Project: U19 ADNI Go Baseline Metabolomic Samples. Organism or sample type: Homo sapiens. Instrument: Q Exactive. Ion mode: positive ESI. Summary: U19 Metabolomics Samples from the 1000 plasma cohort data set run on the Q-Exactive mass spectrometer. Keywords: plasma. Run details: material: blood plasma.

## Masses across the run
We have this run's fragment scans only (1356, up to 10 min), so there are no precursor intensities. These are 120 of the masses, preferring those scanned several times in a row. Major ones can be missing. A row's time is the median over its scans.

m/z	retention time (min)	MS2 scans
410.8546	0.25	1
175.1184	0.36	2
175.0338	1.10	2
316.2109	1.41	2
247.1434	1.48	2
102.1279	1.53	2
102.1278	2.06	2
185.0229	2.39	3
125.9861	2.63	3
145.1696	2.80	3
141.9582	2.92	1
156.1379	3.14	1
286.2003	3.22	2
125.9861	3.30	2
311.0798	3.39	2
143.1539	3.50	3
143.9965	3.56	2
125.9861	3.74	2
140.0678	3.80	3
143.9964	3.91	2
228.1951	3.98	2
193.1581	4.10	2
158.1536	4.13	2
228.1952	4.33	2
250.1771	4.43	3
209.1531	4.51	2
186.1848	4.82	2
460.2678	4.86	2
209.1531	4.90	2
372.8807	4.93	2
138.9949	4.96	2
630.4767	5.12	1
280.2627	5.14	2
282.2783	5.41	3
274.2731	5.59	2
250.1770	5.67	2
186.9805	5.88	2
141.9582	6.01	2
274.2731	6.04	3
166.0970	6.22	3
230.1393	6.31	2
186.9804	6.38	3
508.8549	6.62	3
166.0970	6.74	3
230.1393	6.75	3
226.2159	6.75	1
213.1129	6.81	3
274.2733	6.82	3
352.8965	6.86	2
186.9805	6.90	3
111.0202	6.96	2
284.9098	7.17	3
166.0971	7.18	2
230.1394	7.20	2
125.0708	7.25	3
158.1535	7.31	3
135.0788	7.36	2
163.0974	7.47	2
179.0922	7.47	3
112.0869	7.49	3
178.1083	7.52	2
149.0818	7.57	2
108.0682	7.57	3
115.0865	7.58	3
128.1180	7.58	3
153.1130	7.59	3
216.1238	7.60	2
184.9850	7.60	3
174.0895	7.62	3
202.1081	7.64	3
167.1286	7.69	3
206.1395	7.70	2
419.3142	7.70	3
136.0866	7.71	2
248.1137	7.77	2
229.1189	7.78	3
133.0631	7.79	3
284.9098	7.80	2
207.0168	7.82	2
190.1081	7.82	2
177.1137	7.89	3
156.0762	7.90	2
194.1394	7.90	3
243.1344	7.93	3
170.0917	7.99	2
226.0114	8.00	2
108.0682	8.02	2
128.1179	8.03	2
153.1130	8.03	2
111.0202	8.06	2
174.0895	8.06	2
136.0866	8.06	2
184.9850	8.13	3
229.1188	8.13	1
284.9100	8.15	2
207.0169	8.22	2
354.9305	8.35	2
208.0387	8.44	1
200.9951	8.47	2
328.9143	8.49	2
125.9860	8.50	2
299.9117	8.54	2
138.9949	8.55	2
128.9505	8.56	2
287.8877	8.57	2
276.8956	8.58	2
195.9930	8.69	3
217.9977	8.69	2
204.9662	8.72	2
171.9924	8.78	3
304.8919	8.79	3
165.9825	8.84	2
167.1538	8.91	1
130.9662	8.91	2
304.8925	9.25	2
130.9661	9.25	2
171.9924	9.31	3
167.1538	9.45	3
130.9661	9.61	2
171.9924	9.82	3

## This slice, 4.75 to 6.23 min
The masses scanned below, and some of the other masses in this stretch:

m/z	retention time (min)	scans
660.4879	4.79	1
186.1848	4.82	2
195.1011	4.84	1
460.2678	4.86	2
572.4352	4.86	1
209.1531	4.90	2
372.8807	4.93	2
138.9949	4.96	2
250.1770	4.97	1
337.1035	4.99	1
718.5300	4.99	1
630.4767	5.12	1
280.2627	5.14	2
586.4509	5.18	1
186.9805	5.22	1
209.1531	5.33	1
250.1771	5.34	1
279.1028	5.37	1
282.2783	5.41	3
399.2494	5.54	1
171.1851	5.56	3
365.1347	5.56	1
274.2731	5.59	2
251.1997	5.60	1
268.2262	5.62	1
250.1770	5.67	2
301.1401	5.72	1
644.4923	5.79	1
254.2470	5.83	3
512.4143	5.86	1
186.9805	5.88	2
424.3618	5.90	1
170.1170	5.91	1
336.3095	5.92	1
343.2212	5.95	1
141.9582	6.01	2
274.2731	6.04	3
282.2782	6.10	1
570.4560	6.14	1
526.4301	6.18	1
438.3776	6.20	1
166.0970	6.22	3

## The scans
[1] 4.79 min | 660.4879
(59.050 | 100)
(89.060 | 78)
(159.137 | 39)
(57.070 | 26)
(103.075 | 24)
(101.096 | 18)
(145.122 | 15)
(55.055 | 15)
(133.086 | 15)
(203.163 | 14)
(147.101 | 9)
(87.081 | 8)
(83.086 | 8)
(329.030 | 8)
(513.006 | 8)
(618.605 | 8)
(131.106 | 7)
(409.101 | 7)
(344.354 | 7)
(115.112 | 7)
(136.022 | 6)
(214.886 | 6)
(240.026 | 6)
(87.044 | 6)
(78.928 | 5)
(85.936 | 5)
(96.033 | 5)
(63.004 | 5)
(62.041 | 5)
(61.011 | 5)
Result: C32H70NO12+; most likely C32H66O12 as [M+NH4]+. No structure assigned. Confidence 0.96. Likely class: Organooxygen compounds.
Peak assignments:
  m/z 55.055 C4H7+
  m/z 57.070 C4H9+
  m/z 59.050 C3H7O+
  m/z 83.086 C6H11+
  m/z 87.044 C4H7O2+
  m/z 87.081 C5H11O+
  m/z 89.060 C4H9O2+
  m/z 101.096 C6H13O+
  m/z 103.075 C5H11O2+
  m/z 115.112 C7H15O+
  m/z 131.106 C7H15O2+
  m/z 133.086 C6H13O3+
  m/z 145.122 C8H17O2+
  m/z 147.101 C7H15O3+
  m/z 159.137 C9H19O2+
  m/z 203.163 C11H23O3+

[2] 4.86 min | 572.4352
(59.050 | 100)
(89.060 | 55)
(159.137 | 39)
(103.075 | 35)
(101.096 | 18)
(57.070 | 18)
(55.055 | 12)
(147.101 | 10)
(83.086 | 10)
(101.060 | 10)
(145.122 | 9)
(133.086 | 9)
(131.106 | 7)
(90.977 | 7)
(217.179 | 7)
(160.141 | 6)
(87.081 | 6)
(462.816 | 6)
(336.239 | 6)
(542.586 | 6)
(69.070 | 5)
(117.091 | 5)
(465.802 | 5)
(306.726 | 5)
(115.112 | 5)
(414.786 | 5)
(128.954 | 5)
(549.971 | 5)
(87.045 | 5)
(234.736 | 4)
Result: C28H62NO10+; most likely C28H58O10 as [M+NH4]+. No structure assigned. Confidence 0.95. Likely class: Organooxygen compounds.
Peak assignments:
  m/z 55.055 C4H7+
  m/z 57.070 C4H9+
  m/z 59.050 C3H7O+
  m/z 69.070 C5H9+
  m/z 83.086 C6H11+
  m/z 87.045 C4H7O2+
  m/z 87.081 C5H11O+
  m/z 89.060 C4H9O2+
  m/z 101.060 C5H9O2+
  m/z 101.096 C6H13O+
  m/z 103.075 C5H11O2+
  m/z 115.112 C7H15O+
  m/z 117.091 C6H13O2+
  m/z 131.106 C7H15O2+
  m/z 133.086 C6H13O3+
  m/z 145.122 C8H17O2+
  m/z 147.101 C7H15O3+
  m/z 159.137 C9H19O2+
  m/z 217.179 C12H25O3+

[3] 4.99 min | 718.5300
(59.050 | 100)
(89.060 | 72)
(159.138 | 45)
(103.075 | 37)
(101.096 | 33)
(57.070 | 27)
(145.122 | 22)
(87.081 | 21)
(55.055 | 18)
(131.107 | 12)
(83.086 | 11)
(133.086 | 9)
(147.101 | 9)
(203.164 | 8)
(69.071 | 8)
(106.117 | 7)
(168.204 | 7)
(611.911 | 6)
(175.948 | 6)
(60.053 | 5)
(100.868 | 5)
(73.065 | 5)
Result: C35H76NO13+; most likely C35H72O13 as [M+NH4]+. No structure assigned. Confidence 0.95. Likely class: Organooxygen compounds.
Peak assignments:
  m/z 55.055 C4H7+
  m/z 57.070 C4H9+
  m/z 59.050 C3H7O+
  m/z 69.071 C5H9+
  m/z 73.065 C4H9O+
  m/z 83.086 C6H11+
  m/z 87.081 C5H11O+
  m/z 89.060 C4H9O2+
  m/z 101.096 C6H13O+
  m/z 103.075 C5H11O2+
  m/z 131.107 C7H15O2+
  m/z 133.086 C6H13O3+
  m/z 145.122 C8H17O2+
  m/z 147.101 C7H15O3+
  m/z 159.138 C9H19O2+
  m/z 203.164 C11H23O3+

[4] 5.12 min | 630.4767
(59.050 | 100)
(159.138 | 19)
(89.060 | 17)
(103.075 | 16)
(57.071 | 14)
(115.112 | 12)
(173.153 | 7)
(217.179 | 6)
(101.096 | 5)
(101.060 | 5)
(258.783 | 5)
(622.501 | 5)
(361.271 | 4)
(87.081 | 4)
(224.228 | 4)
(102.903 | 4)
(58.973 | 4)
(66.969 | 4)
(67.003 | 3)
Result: C31H68NO11+; most likely C31H64O11 as [M+NH4]+. No structure assigned. Confidence 0.93. Likely class: Organooxygen compounds.
Peak assignments:
  m/z 57.071 C4H9+
  m/z 59.050 C3H7O+
  m/z 87.081 C5H11O+
  m/z 89.060 C4H9O2+
  m/z 101.060 C5H9O2+
  m/z 101.096 C6H13O+
  m/z 103.075 C5H11O2+
  m/z 115.112 C7H15O+
  m/z 159.138 C9H19O2+
  m/z 173.153 C10H21O2+
  m/z 217.179 C12H25O3+

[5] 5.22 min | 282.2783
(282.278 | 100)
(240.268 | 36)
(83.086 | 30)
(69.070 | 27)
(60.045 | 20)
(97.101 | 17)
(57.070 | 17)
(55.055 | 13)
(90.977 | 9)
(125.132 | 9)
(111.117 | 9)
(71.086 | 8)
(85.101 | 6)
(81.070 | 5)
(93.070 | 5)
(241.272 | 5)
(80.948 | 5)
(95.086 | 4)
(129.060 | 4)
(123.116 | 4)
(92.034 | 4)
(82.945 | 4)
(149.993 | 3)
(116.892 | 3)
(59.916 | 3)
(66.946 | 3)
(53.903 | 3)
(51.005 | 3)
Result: Composition C18H36NO+; not identified further. Confidence 1.00.
Peak assignments:
  m/z 55.055 C4H7+
  m/z 57.070 C4H9+
  m/z 60.045 C2H6NO+
  m/z 69.070 C5H9+
  m/z 71.086 C5H11+
  m/z 81.070 C6H9+
  m/z 83.086 C6H11+
  m/z 85.101 C6H13+
  m/z 93.070 C7H9+
  m/z 95.086 C7H11+
  m/z 97.101 C7H13+
  m/z 111.117 C8H15+
  m/z 123.116 C9H15+
  m/z 125.132 C9H17+
  m/z 240.268 C16H34N+ (loss of C2H2O)
  m/z 282.278 precursor
Ranked candidates:
  N-[(E)-hexadec-2-enyl]acetamide, CCCCCCCCCCCCCC=CCNC(C)=O as [M+H]+ (0.44)
  N-[(2S,3R)-3-hydroxyhexadecan-2-yl]acetamide, CCCCCCCCCCCCCC(O)C(C)NC(C)=O as [M+H-H2O]+ (0.08)
  something else (0.48)

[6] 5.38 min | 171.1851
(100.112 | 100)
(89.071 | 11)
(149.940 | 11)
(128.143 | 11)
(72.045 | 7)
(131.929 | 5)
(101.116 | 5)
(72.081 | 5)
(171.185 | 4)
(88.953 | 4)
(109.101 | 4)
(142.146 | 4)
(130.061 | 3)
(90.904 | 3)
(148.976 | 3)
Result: C10H23N2+; most likely C10H22N2 as [M+H]+. No structure assigned. Confidence 0.90.
Peak assignments:
  m/z 72.081 C4H10N+ (loss of C6H13N)
  m/z 100.112 C6H14N+ (loss of C4H9N)
  m/z 128.143 C8H18N+ (loss of C2H5N)
  m/z 171.185 precursor

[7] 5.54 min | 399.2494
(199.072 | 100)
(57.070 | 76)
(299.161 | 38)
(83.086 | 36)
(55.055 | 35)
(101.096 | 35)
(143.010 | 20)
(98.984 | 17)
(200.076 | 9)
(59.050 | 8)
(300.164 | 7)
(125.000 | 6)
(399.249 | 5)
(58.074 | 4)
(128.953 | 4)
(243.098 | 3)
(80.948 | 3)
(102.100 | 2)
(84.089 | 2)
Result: Best structure, with high confidence: Tri(butoxyethyl)phosphate, CCCCOCCOP(=O)(OCCOCCCC)OCCOCCCC (C18H39O7P, [M+H]+). Confidence 0.97. Likely class: Organic phosphoric acids and derivatives.
Peak assignments:
  m/z 55.055 C4H7+
  m/z 57.070 C4H9+ (piece *CCCC)
  m/z 59.050 C3H7O+
  m/z 83.086 C6H11+
  m/z 98.984 H4O4P+
  m/z 101.096 C6H13O+ (piece *CCOCCCC)
  m/z 125.000 C2H6O4P+
  m/z 143.010 C2H8O5P+
  m/z 199.072 C6H16O5P+
  m/z 299.161 C12H28O6P+ (piece *OP(=O)(OCCOCCCC)OCCOCCCC)
  m/z 399.249 precursor
Ranked candidates for C18H39O7P [M+H]+:
  Tri(butoxyethyl)phosphate, CCCCOCCOP(=O)(OCCOCCCC)OCCOCCCC (0.97)
  something else (0.03)

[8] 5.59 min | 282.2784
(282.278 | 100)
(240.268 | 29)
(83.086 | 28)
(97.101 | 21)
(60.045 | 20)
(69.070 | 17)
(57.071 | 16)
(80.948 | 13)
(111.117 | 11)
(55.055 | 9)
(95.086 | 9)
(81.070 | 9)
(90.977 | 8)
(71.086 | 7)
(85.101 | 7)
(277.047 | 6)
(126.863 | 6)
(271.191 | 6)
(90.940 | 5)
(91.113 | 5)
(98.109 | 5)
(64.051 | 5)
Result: Composition C18H36NO+; not identified further. Confidence 1.00.
Peak assignments:
  m/z 55.055 C4H7+
  m/z 57.071 C4H9+
  m/z 60.045 C2H6NO+
  m/z 69.070 C5H9+
  m/z 71.086 C5H11+
  m/z 81.070 C6H9+
  m/z 83.086 C6H11+
  m/z 85.101 C6H13+
  m/z 95.086 C7H11+
  m/z 97.101 C7H13+
  m/z 111.117 C8H15+
  m/z 240.268 C16H34N+ (loss of C2H2O)
  m/z 282.278 precursor

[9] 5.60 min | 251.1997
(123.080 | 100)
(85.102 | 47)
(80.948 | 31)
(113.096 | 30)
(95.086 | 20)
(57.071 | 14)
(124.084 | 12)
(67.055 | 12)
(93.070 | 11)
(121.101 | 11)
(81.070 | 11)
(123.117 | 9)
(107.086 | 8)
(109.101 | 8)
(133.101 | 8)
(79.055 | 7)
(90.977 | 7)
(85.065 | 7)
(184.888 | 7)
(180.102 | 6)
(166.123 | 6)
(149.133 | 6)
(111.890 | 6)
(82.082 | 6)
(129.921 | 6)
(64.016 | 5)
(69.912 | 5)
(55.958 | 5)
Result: Composition C16H27O2+; not identified further. Confidence 0.98.
Peak assignments:
  m/z 57.071 C4H9+
  m/z 67.055 C5H7+
  m/z 79.055 C6H7+
  m/z 81.070 C6H9+
  m/z 85.065 C5H9O+
  m/z 85.102 C6H13+
  m/z 93.070 C7H9+
  m/z 95.086 C7H11+
  m/z 107.086 C8H11+
  m/z 109.101 C8H13+
  m/z 113.096 C7H13O+
  m/z 121.101 C9H13+
  m/z 123.080 C8H11O+
  m/z 123.117 C9H15+
  m/z 133.101 C10H13+
  m/z 149.133 C11H17+

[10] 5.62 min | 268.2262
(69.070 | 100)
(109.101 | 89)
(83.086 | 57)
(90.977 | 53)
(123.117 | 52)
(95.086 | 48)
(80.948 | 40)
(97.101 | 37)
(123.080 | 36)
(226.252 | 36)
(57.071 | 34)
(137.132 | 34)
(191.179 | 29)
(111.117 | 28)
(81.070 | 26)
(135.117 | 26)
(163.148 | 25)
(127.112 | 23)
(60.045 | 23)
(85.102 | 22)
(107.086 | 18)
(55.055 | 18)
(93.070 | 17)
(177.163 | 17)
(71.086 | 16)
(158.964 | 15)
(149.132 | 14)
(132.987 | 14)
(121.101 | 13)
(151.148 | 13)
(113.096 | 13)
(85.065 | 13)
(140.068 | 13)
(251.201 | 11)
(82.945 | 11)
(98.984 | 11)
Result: Composition C16H30NO2+; not identified further. Confidence 1.00.
Peak assignments:
  m/z 55.055 C4H7+
  m/z 57.071 C4H9+
  m/z 69.070 C5H9+
  m/z 71.086 C5H11+
  m/z 81.070 C6H9+
  m/z 83.086 C6H11+
  m/z 85.065 C5H9O+
  m/z 85.102 C6H13+
  m/z 93.070 C7H9+
  m/z 95.086 C7H11+
  m/z 97.101 C7H13+
  m/z 107.086 C8H11+
  m/z 109.101 C8H13+
  m/z 111.117 C8H15+
  m/z 113.096 C7H13O+
  m/z 121.101 C9H13+
  m/z 123.080 C8H11O+
  m/z 123.117 C9H15+
  m/z 127.112 C8H15O+
  m/z 135.117 C10H15+
  m/z 137.132 C10H17+
  m/z 149.132 C11H17+
  m/z 151.148 C11H19+
  m/z 163.148 C12H19+
  m/z 177.163 C13H21+ (loss of C3H9NO2)
  m/z 191.179 C14H23+ (loss of C2H7NO2)
  m/z 251.201 C16H27O2+ (loss of NH3)

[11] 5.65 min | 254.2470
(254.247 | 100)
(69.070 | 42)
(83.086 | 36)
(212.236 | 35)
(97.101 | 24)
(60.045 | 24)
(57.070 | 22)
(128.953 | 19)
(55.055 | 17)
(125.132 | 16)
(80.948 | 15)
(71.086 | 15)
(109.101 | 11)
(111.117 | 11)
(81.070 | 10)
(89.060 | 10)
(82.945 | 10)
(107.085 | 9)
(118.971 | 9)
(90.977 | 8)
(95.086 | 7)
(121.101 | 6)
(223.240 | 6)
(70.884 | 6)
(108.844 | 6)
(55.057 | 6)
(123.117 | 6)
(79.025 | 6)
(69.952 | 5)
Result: Composition C16H32NO+; not identified further. Confidence 1.00.
Peak assignments:
  m/z 55.055 C4H7+
  m/z 57.070 C4H9+
  m/z 60.045 C2H6NO+
  m/z 69.070 C5H9+
  m/z 71.086 C5H11+
  m/z 81.070 C6H9+
  m/z 83.086 C6H11+
  m/z 95.086 C7H11+
  m/z 97.101 C7H13+
  m/z 107.085 C8H11+
  m/z 109.101 C8H13+
  m/z 111.117 C8H15+
  m/z 121.101 C9H13+
  m/z 123.117 C9H15+
  m/z 125.132 C9H17+
  m/z 212.236 C14H30N+ (loss of C2H2O)
  m/z 254.247 precursor
Ranked candidates:
  N-[(Z)-tetradec-9-enyl]acetamide, CCCCC=CCCCCCCCCNC(C)=O as [M+H]+ (0.12)
  N-(3-hydroxytetradecan-2-yl)acetamide, CCCCCCCCCCCC(O)C(C)NC(C)=O as [M+H-H2O]+ (0.07)
  something else (0.81)

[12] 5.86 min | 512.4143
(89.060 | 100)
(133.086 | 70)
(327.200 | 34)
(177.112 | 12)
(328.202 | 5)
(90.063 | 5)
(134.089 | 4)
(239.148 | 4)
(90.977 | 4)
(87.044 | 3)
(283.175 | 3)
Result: C26H58NO8+; most likely C26H54O8 as [M+NH4]+. No structure assigned. Confidence 0.95. Likely class: Organooxygen compounds.
Peak assignments:
  m/z 89.060 C4H9O2+
  m/z 133.086 C6H13O3+
  m/z 177.112 C8H17O4+
  m/z 327.200 C14H31O8+

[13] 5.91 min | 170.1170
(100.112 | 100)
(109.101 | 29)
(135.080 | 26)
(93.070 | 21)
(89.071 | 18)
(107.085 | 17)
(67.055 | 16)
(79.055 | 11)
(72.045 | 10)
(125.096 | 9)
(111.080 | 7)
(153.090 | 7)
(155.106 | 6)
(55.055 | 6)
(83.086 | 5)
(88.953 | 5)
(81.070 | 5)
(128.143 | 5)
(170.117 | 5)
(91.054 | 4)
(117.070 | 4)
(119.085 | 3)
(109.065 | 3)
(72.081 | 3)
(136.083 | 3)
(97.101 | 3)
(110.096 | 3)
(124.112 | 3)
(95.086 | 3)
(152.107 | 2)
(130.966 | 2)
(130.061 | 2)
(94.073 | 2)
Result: Ion formula probably C9H16NO2+. Confidence 0.87.
Peak assignments:
  m/z 55.055 C4H7+
  m/z 67.055 C5H7+
  m/z 72.045 C3H6NO+ (loss of C6H10O)
  m/z 79.055 C6H7+ (loss of C3H9NO2)
  m/z 81.070 C6H9+ (loss of C3H7NO2)
  m/z 83.086 C6H11+ (loss of C3H5NO2)
  m/z 93.070 C7H9+ (loss of C2H7NO2)
  m/z 100.112 C6H14N+ (loss of C3H2O2)
  m/z 107.085 C8H11+ (loss of CH5NO2)
  m/z 109.101 C8H13+ (loss of CH3NO2)
  m/z 111.080 C7H11O+ (loss of C2H5NO)
  m/z 125.096 C8H13O+ (loss of CH3NO)
  m/z 135.080 C9H11O+ (loss of H2O + NH3)
  m/z 153.090 C9H13O2+ (loss of NH3)
  m/z 170.117 precursor

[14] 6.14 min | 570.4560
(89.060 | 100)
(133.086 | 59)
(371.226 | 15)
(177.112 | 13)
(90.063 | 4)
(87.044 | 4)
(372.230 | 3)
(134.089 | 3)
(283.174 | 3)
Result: C29H64NO9+; most likely C29H60O9 as [M+NH4]+. No structure assigned. Confidence 0.96. Likely class: Organooxygen compounds.
Peak assignments:
  m/z 89.060 C4H9O2+
  m/z 133.086 C6H13O3+
  m/z 177.112 C8H17O4+
  m/z 371.226 C16H35O9+
Ranked candidates for C29H60O9 [M+NH4]+:
  CCCCCCCCCCCC(C)OCCOCCOCCOCCOCCOCCOCCOCCO (0.26)
  CCCCCCCCCCCCCOCCOCCOCCOCCOCCOCCOCCOCCO (0.14)
  CCCCCCCCCCC(CC)OCCOCCOCCOCCOCCOCCOCCOCCO (in silico) (0.04)
  CCCCCCC(CCCCCC)OCCOCCOCCOCCOCCOCCOCCOCCO (in silico) (0.03)
  something else (0.53)

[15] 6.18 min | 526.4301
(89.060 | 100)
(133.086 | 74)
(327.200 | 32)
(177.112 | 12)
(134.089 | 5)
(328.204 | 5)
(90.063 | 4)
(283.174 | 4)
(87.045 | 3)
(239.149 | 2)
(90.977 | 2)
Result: C27H60NO8+; most likely C27H56O8 as [M+NH4]+. No structure assigned. Confidence 0.99. Likely class: Organooxygen compounds.
Peak assignments:
  m/z 327.200 C14H31O8+
Ranked candidates for C27H56O8 [M+NH4]+:
  CCCCCCCCCCCCCOCCOCCOCCOCCOCCOCCOCCO (0.19)
  CCCCCCCCCCCC(C)OCCOCCOCCOCCOCCOCCOCCO (in silico) (0.10)
  something else (0.71)

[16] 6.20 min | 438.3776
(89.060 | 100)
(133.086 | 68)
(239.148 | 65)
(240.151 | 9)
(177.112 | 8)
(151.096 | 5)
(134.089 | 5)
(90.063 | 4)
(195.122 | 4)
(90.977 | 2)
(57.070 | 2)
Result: C23H52NO6+; most likely C23H48O6 as [M+NH4]+. No structure assigned. Confidence 0.90. Likely class: Organooxygen compounds.
Peak assignments:
  m/z 151.096 C6H15O4+
  m/z 239.148 C10H23O6+
Ranked candidates for C23H48O6 [M+NH4]+:
  2-[2-[2-[2-(2-tridecoxyethoxy)ethoxy]ethoxy]ethoxy]ethanol, CCCCCCCCCCCCCOCCOCCOCCOCCOCCO (0.13)
  CCCCCCCCCCCC(C)OCCOCCOCCOCCOCCO (in silico) (0.08)
  CCCCCCCC(CCCCC)OCCOCCOCCOCCOCCO (0.03)
  something else (0.76)

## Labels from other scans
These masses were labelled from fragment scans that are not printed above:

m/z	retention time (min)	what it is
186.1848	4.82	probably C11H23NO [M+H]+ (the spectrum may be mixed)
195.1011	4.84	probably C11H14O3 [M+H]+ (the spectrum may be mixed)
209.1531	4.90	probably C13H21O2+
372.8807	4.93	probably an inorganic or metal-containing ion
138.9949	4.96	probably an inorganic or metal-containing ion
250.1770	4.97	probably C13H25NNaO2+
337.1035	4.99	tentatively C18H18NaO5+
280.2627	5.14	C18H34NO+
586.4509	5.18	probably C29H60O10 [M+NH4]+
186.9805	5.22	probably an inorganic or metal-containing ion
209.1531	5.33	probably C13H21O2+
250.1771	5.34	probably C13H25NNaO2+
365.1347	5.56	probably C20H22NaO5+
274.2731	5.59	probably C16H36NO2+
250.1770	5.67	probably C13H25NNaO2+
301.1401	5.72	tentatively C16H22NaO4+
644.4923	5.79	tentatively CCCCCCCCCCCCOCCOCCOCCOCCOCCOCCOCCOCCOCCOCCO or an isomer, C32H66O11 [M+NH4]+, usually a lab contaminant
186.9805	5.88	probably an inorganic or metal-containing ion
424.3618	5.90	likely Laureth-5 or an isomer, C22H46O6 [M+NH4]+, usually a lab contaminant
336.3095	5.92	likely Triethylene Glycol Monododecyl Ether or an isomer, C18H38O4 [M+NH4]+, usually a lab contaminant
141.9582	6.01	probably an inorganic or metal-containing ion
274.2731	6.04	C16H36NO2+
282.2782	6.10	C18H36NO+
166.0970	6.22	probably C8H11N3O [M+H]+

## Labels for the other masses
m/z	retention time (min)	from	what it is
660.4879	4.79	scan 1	probably C32H66O12 [M+NH4]+
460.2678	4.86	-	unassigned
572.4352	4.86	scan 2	probably C28H58O10 [M+NH4]+
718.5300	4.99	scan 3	probably C35H72O13 [M+NH4]+
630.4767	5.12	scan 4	probably C31H64O11 [M+NH4]+
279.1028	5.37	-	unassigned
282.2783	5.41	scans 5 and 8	C18H36NO+
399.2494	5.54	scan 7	Tri(butoxyethyl)phosphate, C18H39O7P [M+H]+, usually a lab contaminant
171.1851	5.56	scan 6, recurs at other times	probably C10H22N2 [M+H]+ (perhaps background, or a peak's tail)
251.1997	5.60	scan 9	C16H27O2+
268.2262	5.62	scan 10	C16H30NO2+
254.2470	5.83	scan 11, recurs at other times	C16H32NO+ (perhaps background, or a peak's tail)
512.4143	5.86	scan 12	probably C26H54O8 [M+NH4]+, in a PEG-type series, so probably a contaminant
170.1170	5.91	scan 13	tentatively C9H16NO2+
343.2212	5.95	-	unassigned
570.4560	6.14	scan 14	probably C29H60O9 [M+NH4]+, in a PEG-type series, so probably a contaminant
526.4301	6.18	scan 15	probably C27H56O8 [M+NH4]+, in a PEG-type series, so probably a contaminant
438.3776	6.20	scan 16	probably C23H48O6 [M+NH4]+, in a PEG-type series, so probably a contaminant